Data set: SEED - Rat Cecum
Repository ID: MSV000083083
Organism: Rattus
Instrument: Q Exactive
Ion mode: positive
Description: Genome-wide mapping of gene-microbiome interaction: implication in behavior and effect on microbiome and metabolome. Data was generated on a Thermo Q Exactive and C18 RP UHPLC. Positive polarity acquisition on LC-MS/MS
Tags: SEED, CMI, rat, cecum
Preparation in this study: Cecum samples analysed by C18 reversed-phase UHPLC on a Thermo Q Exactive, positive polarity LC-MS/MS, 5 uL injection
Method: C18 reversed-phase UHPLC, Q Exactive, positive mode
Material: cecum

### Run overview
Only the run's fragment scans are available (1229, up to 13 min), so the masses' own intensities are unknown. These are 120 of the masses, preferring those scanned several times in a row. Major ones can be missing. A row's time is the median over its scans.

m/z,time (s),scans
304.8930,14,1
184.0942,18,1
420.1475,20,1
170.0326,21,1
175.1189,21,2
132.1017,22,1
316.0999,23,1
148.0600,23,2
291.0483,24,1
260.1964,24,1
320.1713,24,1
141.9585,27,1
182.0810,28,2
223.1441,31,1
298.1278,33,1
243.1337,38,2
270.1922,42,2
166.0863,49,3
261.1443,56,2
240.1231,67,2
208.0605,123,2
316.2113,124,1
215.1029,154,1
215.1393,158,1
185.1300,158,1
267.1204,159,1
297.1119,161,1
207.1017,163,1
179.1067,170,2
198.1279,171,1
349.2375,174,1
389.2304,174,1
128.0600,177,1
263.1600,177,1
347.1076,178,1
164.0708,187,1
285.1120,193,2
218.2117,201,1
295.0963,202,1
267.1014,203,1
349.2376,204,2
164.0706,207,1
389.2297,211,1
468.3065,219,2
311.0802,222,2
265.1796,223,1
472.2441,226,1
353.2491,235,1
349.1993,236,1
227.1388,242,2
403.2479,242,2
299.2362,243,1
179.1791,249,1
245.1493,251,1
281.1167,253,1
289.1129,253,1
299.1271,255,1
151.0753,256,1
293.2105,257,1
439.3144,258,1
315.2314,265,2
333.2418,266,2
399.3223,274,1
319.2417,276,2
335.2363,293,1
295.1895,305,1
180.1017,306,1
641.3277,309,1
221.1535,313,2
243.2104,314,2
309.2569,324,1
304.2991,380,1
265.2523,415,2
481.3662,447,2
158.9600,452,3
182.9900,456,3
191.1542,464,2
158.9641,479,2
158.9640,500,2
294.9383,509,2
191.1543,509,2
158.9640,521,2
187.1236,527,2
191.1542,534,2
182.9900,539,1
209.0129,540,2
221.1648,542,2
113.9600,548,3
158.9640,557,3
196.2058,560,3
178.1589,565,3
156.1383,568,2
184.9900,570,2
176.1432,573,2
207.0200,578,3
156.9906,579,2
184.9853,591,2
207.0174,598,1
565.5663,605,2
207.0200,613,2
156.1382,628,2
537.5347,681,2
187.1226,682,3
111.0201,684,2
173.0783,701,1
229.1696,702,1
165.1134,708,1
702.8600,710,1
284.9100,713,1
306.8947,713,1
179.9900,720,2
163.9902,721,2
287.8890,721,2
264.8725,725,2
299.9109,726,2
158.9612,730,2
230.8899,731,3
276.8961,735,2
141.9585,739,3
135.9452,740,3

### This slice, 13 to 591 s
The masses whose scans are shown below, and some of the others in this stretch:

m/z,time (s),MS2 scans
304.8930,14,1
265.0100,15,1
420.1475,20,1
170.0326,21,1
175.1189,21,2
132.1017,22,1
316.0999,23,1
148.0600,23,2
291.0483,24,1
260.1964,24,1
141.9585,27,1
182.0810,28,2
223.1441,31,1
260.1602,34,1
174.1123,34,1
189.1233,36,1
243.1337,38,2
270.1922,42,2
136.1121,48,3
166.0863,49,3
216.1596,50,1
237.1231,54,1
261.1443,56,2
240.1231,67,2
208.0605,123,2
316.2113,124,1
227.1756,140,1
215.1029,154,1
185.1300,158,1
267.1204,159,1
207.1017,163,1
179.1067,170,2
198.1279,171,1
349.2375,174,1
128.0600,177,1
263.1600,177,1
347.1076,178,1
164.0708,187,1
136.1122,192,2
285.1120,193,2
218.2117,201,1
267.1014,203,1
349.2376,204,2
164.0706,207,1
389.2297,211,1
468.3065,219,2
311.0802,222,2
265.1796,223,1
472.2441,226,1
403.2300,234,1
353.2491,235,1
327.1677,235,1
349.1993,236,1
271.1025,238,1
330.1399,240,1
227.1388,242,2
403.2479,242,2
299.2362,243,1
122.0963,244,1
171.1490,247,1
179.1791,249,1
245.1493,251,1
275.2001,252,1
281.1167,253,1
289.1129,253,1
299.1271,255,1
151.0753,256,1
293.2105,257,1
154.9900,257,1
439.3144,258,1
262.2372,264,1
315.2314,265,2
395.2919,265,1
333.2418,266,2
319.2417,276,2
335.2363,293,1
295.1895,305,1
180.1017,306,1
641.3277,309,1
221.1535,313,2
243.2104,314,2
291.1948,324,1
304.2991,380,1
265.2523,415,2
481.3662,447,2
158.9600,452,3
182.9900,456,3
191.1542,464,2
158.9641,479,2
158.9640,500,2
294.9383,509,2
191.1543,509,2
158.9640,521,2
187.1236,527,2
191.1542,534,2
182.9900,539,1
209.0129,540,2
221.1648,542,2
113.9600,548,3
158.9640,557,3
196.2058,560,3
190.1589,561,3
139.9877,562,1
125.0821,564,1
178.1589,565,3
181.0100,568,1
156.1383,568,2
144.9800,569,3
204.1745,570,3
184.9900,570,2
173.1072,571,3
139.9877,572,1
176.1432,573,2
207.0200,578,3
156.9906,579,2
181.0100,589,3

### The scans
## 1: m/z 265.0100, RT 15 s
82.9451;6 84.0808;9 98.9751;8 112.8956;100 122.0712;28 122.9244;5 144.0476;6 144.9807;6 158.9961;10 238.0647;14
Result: Formula: undetermined. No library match.

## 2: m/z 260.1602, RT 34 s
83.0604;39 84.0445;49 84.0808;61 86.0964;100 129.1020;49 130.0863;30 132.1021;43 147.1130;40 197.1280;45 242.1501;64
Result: Likely formula C11H21N3O4 ([M+H]+, ion C11H22N3O4+).
Peak formulas, by exact mass: 83.0604 = C4H7N2+; 84.0445 = C4H6NO+; 84.0808 = C5H10N+; 86.0964 = C5H12N+; 129.1020 = C6H13N2O+; 130.0863 = C6H12NO2+; 132.1021 = C6H14NO2+; 147.1130 = C6H15N2O2+; 197.1280 = C10H17N2O2+; 242.1501 = C11H20N3O3+

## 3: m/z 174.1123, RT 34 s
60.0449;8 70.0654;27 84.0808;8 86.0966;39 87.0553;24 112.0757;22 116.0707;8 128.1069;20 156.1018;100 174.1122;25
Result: Likely formula C8H15NO3 ([M+H]+, ion C8H16NO3+).
Peak formulas, by exact mass: 60.0449 = C2H6NO+; 70.0654 = C4H8N+; 84.0808 = C5H10N+; 86.0966 = C5H12N+; 112.0757 = C6H10NO+; 116.0707 = C5H10NO2+; 128.1069 = C7H14NO+; 156.1018 = C8H14NO2+; 174.1122 = C8H16NO3+ (precursor)

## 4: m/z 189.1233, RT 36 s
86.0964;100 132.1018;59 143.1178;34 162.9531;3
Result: Likely formula C8H16N2O3 ([M+H]+, ion C8H17N2O3+). Class: Carboxylic acids and derivatives.
Peak formulas, by exact mass: 86.0964 = C5H12N+; 132.1018 = C6H14NO2+; 143.1178 = C7H15N2O+
Ranked candidates for C8H16N2O3 [M+H]+: Gly-Ile, CCC(C)C(NC(=O)CN)C(=O)O (0.16); Gly-Leu, CC(C)CC(NC(=O)CN)C(=O)O (0.12); none of these (0.72)

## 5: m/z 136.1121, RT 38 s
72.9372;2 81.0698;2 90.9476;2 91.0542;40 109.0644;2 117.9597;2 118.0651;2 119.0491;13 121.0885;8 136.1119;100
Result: Composition C9H14N+; not identified further.
Peak formulas, by exact mass: 81.0698 = C6H9+; 91.0542 = C7H7+; 121.0885 = C8H11N+•; 136.1119 = C9H14N+ (precursor)

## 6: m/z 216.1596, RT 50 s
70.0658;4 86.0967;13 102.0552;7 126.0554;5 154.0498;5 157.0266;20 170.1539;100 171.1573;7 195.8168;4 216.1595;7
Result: Likely formula C11H21NO3 ([M+H]+, ion C11H22NO3+).
Peak formulas, by exact mass: 86.0967 = C5H12N+; 102.0552 = C4H8NO2+; 170.1539 = C10H20NO+; 216.1595 = C11H22NO3+ (precursor)
Ranked candidates for C11H21NO3 [M+H]+: CCC(C)C(NC(C)CC(C)=O)C(=O)O (0.23); CC(=O)CC(C)NC(CC(C)C)C(=O)O (0.11); none of these (0.66)

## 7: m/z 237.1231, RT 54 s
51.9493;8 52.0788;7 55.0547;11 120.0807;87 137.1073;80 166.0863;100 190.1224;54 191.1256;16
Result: Likely formula C12H16N2O3 ([M+H]+, ion C12H17N2O3+).
Peak formulas, by exact mass: 55.0547 = C4H7+; 120.0807 = C8H10N+; 137.1073 = C8H13N2+; 166.0863 = C9H12NO2+

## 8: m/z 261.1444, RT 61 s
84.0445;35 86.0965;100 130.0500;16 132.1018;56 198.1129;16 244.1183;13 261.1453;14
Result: Level 2: gamma-Glutamylleucine | C11H20N2O5 | [M+H]+ | CC(C)CC(NC(=O)CCC(N)C(=O)O)C(=O)O A positional isomer or stereoisomer could give the same spectrum.
Peak formulas, by exact mass: 84.0445 = C4H6NO+; 86.0965 = C5H12N+; 130.0500 = C5H8NO3+; 132.1018 = C6H14NO2+; 198.1129 = C10H16NO3+; 244.1183 = C11H18NO5+; 261.1453 = C11H21N2O5+ (precursor)

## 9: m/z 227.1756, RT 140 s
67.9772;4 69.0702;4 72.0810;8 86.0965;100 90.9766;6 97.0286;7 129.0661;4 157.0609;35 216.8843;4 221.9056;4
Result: Tentative composition C12H23N2O2+.
Peak formulas, by exact mass: 72.0810 = C4H10N+; 86.0965 = C5H12N+; 97.0286 = C5H5O2+

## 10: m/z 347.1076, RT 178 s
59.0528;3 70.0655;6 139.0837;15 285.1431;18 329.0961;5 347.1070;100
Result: Losses from the precursor: H2O to 329.0961. Fragments with one fitting formula: 70.0655 C4H8N+. Formula: undetermined. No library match.

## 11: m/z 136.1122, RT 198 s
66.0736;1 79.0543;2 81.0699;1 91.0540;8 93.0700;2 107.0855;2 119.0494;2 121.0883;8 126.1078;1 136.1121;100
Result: Composition C9H14N+; not identified further.
Peak formulas, by exact mass: 79.0543 = C6H7+; 81.0699 = C6H9+; 91.0540 = C7H7+; 93.0700 = C7H9+; 107.0855 = C8H11+; 121.0883 = C8H11N+•; 136.1121 = C9H14N+ (precursor)

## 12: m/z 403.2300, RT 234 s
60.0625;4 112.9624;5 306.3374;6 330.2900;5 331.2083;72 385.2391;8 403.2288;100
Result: Tentative composition C18H36NaO8+.
Peak formulas, by exact mass: 331.2083 = C15H32NaO6+; 403.2288 = C18H36NaO8+ (precursor)

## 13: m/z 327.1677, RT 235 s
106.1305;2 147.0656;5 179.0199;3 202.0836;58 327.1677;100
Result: Likely formula C17H24N2O3 ([M+Na]+, ion C17H24N2NaO3+).
Peak formulas, by exact mass: 202.0836 = C10H13NNaO2+; 327.1677 = C17H24N2NaO3+ (precursor)
Ranked candidates for C17H24N2O3 [M+Na]+: Tilisolol, Cn1cc(OCC(O)CNC(C)(C)C)c2ccccc2c1=O (0.10); none of these (0.90)

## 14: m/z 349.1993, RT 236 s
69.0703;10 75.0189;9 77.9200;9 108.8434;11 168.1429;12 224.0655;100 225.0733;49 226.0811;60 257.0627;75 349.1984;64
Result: Fragments with one fitting formula: 69.0703 C5H9+. Formula: undetermined. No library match.

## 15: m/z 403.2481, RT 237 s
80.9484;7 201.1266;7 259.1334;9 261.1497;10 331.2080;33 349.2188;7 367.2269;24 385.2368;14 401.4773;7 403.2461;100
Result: Likely formula C24H34O5 ([M+H]+, ion C24H35O5+).

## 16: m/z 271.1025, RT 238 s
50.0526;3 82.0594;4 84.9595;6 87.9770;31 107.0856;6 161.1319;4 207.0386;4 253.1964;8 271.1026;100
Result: Formula: undetermined. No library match.

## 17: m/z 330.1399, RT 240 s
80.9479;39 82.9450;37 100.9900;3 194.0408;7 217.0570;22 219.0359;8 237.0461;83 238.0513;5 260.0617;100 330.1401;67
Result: Composition C12H20N5O6+; not identified further. This ion alone may not settle the call.

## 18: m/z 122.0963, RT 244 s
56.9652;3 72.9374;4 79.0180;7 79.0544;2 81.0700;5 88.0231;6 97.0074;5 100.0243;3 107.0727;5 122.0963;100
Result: Composition C8H12N+; not identified further.

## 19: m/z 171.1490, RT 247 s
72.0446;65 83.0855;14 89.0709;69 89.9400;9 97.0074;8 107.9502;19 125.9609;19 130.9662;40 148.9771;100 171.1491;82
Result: Tentative composition C9H19N2O+.

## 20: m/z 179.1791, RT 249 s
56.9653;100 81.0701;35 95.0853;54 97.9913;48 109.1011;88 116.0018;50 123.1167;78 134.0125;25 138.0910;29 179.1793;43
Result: Losses from the precursor: C4H8 to 123.1167. Fragments with one fitting formula: 123.1167 C9H15+, 109.1011 C8H13+, 95.0853 C7H11+, 81.0701 C6H9+. Formula: undetermined. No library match.

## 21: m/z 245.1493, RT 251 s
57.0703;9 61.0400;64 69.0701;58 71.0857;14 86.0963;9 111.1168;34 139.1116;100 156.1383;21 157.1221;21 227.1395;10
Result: Tentatively 2-(carbamoylcarbamoyl)-2-ethyl-3-methylhexanoic acid, CCCC(C)C(CC)(C(=O)O)C(=O)NC(N)=O (C11H20N2O4, [M+H]+).
Peak formulas, by exact mass: 57.0703 = C4H9+; 69.0701 = C5H9+; 71.0857 = C5H11+; 86.0963 = C5H12N+; 111.1168 = C8H15+; 139.1116 = C9H15O+; 156.1383 = C9H18NO+; 157.1221 = C9H17O2+; 227.1395 = C11H19N2O3+
Ranked candidates for C11H20N2O4 [M+H]+: 2-(carbamoylcarbamoyl)-2-ethyl-3-methylhexanoic acid, CCCC(C)C(CC)(C(=O)O)C(=O)NC(N)=O (0.67); none of these (0.33)

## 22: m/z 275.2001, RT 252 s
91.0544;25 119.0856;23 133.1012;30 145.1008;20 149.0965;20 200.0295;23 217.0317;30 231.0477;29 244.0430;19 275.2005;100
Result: Composition C18H27O2+; not identified further.
Peak formulas, by exact mass: 91.0544 = C7H7+; 119.0856 = C9H11+; 133.1012 = C10H13+; 145.1008 = C11H13+; 149.0965 = C10H13O+; 275.2005 = C18H27O2+ (precursor)

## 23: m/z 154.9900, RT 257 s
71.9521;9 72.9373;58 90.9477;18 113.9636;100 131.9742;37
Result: Likely inorganic or metal-containing ion.

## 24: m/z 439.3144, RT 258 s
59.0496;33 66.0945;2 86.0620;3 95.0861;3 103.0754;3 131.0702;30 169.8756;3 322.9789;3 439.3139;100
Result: Fragments with one fitting formula: 131.0702 C6H11O3+, 103.0754 C5H11O2+, 95.0861 C7H11+, 59.0496 C3H7O+. Formula candidates: C24H43N2O5+ 0.20. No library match.

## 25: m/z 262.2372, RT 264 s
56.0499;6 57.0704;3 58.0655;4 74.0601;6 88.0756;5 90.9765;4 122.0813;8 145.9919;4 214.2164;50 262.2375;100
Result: Tentatively N,N-bis(2-hydroxyethyl)decan-1-amine oxide, CCCCCCCCCC[N+]([O-])(CCO)CCO or a related isomer (C14H31NO3, [M+H]+).
Peak formulas, by exact mass: 56.0499 = C3H6N+; 57.0704 = C4H9+; 58.0655 = C3H8N+; 74.0601 = C3H8NO+; 88.0756 = C4H10NO+; 122.0813 = C4H12NO3+; 214.2164 = C13H28NO+; 262.2375 = C14H32NO3+ (precursor)

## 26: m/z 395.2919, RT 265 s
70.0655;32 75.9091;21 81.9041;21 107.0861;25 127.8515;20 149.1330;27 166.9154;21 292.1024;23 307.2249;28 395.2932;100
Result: Tentative composition C22H39N2O4+. This scan alone may not settle the call.

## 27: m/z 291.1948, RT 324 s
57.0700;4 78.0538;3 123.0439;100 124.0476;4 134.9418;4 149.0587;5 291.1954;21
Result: Tentative composition C18H27O3+.
Peak formulas, by exact mass: 123.0439 = C7H7O2+; 149.0587 = C9H9O2+; 291.1954 = C18H27O3+ (precursor)
Ranked candidates for C18H26O3 [M+H]+: (7-oxo-3-propan-2-ylcyclohepta-1,3,5-trien-1-yl) octanoate, CCCCCCCC(=O)Oc1cc(C(C)C)cccc1=O (0.09); (2-hydroxy-4-nonylphenyl) prop-2-enoate, C=CC(=O)Oc1ccc(CCCCCCCCC)cc1O (0.05); none of these (0.86)

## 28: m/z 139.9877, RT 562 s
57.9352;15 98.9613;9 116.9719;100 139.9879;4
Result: Likely inorganic or metal-containing ion. This scan alone may not settle the call.

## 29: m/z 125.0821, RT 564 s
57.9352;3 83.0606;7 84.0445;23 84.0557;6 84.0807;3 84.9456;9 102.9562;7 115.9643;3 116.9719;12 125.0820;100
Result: Tentative composition C5H9N4+.

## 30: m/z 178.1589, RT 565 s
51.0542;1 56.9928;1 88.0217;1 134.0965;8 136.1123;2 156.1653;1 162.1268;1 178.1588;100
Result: Likely formula C12H19N ([M+H]+, ion C12H20N+). This scan alone may not settle the call.
Peak formulas, by exact mass: 134.0965 = C9H12N+; 136.1123 = C9H14N+; 162.1268 = C11H16N+; 178.1588 = C12H20N+ (precursor)
Ranked candidates: triethyl(phenyl)azanium, CC[N+](CC)(CC)c1ccccc1 as [M]+ (0.06); CCCC=CC=CC1=NCCCC1 as [M+H]+ (in silico) (0.05); 5-ethyl-N-methyl-2-propan-2-ylaniline, CCc1ccc(C(C)C)c(NC)c1 as [M+H]+ (0.05); N,N-diethyl-2,4-dimethylaniline, CCN(CC)c1ccc(C)cc1C as [M+H]+ (0.05); none of these (0.79)

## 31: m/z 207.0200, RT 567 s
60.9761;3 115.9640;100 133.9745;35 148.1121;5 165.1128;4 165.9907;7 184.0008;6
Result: Likely inorganic or metal-containing ion. This scan alone may not settle the call.

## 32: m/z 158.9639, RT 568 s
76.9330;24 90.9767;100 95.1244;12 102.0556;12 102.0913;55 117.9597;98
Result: Likely salt cluster ion.

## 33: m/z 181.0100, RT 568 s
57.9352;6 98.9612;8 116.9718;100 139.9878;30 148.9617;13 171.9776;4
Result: Likely inorganic or metal-containing ion.

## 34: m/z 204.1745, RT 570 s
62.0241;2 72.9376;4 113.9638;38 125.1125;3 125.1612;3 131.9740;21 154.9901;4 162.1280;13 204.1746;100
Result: Tentative composition C14H22N+. This scan alone may not settle the call.

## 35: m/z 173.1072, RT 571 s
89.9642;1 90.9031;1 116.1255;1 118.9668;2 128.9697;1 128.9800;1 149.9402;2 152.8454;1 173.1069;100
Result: Tentative composition C11H13N2+. This scan alone may not settle the call.

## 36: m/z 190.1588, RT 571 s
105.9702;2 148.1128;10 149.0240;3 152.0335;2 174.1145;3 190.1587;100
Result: Composition C13H20N+; not identified further. This scan alone may not settle the call.

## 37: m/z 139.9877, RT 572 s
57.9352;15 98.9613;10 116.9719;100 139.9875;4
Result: Likely inorganic or metal-containing ion.

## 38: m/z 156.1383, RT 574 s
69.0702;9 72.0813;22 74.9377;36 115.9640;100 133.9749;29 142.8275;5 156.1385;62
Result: Likely formula C9H17NO ([M+H]+, ion C9H18NO+).

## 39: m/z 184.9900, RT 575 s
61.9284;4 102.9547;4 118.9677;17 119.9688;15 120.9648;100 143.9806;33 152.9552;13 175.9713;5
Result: Likely inorganic or metal-containing ion.

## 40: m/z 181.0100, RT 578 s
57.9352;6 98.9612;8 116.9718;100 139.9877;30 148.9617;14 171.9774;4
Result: Likely inorganic or metal-containing ion.

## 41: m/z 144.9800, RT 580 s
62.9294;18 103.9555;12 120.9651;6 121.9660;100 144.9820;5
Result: Likely inorganic or metal-containing ion. This scan alone may not settle the call.

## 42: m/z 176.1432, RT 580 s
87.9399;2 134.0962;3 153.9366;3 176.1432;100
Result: Composition C12H18N+; not identified further.

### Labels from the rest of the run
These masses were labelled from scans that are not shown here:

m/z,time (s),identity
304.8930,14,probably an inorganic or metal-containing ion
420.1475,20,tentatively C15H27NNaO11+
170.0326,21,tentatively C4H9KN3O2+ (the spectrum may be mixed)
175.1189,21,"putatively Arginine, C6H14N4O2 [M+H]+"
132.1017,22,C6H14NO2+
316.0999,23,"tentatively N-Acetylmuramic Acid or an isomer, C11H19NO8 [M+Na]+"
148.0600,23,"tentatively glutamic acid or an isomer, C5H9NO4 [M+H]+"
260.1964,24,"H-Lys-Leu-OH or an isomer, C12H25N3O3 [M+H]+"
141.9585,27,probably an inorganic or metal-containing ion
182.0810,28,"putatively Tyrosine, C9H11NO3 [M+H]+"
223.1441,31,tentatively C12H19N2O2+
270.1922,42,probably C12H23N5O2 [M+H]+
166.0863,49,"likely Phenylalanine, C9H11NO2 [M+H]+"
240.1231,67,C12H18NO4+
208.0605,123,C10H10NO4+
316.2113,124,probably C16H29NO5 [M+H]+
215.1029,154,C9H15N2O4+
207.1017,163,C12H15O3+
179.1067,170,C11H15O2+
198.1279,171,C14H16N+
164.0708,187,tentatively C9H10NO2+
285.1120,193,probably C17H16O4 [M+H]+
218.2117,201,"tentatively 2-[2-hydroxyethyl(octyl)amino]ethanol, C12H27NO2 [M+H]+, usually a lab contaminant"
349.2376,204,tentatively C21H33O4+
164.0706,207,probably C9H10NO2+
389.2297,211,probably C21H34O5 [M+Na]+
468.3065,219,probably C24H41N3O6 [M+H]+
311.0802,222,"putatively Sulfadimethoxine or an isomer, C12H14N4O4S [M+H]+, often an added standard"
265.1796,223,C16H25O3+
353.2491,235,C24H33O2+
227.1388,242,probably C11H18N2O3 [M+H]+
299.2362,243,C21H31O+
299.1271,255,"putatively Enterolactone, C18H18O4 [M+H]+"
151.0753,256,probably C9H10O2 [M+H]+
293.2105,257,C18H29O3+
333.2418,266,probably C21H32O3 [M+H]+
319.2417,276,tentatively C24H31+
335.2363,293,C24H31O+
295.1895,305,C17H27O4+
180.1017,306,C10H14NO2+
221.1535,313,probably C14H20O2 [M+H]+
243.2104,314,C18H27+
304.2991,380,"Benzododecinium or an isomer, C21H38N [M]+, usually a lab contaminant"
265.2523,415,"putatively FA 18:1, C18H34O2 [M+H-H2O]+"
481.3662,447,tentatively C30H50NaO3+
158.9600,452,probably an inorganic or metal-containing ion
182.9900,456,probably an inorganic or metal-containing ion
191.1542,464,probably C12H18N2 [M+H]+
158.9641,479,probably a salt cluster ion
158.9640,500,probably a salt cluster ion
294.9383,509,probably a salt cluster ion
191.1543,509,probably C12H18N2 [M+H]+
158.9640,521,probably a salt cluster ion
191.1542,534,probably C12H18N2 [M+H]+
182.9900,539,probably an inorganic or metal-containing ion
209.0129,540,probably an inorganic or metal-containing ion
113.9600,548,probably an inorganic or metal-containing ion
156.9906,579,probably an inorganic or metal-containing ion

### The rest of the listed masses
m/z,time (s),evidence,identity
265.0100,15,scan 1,no label
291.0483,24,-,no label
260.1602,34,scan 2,probably C11H21N3O4 [M+H]+
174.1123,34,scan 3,probably C8H15NO3 [M+H]+
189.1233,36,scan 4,probably C8H16N2O3 [M+H]+
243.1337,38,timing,probably [M+H-NH3]+ of the molecule that gives 260.1602 (C11H21N3O4)
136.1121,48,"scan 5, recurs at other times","C9H14N+ (perhaps background, or a peak's tail)"
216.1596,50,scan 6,probably C11H21NO3 [M+H]+
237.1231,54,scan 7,probably C12H16N2O3 [M+H]+
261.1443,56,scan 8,"putatively gamma-Glutamylleucine or an isomer, C11H20N2O5 [M+H]+"
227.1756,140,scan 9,tentatively C12H23N2O2+
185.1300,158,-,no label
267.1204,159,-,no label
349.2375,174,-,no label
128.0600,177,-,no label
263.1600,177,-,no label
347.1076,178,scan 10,no label
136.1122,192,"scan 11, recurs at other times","C9H14N+ (perhaps background, or a peak's tail)"
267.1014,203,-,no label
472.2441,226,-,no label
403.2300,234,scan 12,tentatively C18H36NaO8+
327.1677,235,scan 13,probably C17H24N2O3 [M+Na]+
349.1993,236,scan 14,no label
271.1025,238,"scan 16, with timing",probably [M+2Na-H]+ of the molecule that gives 227.1388 (C11H18N2O3)
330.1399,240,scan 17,probably C12H20N5O6+
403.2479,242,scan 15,probably C24H34O5 [M+H]+
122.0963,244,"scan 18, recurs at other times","probably C8H12N+ (perhaps background, or a peak's tail)"
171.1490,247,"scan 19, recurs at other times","tentatively C9H19N2O+ (perhaps background, or a peak's tail)"
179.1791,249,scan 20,no label
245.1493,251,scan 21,"tentatively 2-(carbamoylcarbamoyl)-2-ethyl-3-methylhexanoic acid, C11H20N2O4 [M+H]+"
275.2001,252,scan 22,C18H27O2+
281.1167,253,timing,probably [M+H-H2O]+ of the molecule that gives 299.1271 (putatively Enterolactone)
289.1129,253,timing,probably [M+2Na-H]+ of the molecule that gives 245.1493 (C11H20N2O4)
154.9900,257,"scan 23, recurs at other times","probably an inorganic or metal-containing ion (perhaps background, or a peak's tail)"
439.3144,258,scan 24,no label
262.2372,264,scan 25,"tentatively N,N-bis(2-hydroxyethyl)decan-1-amine oxide or an isomer, C14H31NO3 [M+H]+, usually a lab contaminant"
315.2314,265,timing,probably [M+H-H2O]+ of the molecule that gives 333.2418 (C21H32O3)
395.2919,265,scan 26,tentatively C22H39N2O4+
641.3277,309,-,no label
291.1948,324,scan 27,tentatively C18H27O3+
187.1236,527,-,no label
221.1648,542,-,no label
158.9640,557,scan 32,probably a salt cluster ion
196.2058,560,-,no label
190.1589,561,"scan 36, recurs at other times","probably C13H20N+ (perhaps background, or a peak's tail)"
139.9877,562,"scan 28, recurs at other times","probably an inorganic or metal-containing ion (perhaps background, or a peak's tail)"
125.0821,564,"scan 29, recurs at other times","tentatively C5H9N4+ (perhaps background, or a peak's tail)"
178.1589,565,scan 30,probably C12H19N [M+H]+
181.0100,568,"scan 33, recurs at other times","probably an inorganic or metal-containing ion (perhaps background, or a peak's tail)"
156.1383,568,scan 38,probably C9H17NO [M+H]+
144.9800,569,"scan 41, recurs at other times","probably an inorganic or metal-containing ion (perhaps background, or a peak's tail)"
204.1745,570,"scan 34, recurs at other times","tentatively C14H22N+ (perhaps background, or a peak's tail)"
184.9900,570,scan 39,probably an inorganic or metal-containing ion
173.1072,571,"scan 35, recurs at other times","tentatively C11H13N2+ (perhaps background, or a peak's tail)"
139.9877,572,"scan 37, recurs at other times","probably an inorganic or metal-containing ion (perhaps background, or a peak's tail)"
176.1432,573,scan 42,probably C12H18N+
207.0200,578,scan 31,probably an inorganic or metal-containing ion
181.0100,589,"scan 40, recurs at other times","probably an inorganic or metal-containing ion (perhaps background, or a peak's tail)"

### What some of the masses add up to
- At 34 s, 2 masses probably come from one molecule, C11H21N3O4: 260.1602 [M+H]+ and 243.1337 [M+H-NH3]+.
- At 242 s, 2 masses probably come from one molecule, C11H18N2O3: 227.1388 [M+H]+ and 271.1025 [M+2Na-H]+.
- At 251 s, 2 masses probably come from one molecule, tentatively 2-(carbamoylcarbamoyl)-2-ethyl-3-methylhexanoic acid (C11H20N2O4): 245.1493 [M+H]+ and 289.1129 [M+2Na-H]+.
- At 255 s, 2 masses probably come from one molecule, putatively Enterolactone (C18H18O4): 299.1271 [M+H]+ and 281.1167 [M+H-H2O]+.
- At 266 s, 2 masses probably come from one molecule, C21H32O3: 333.2418 [M+H]+ and 315.2314 [M+H-H2O]+.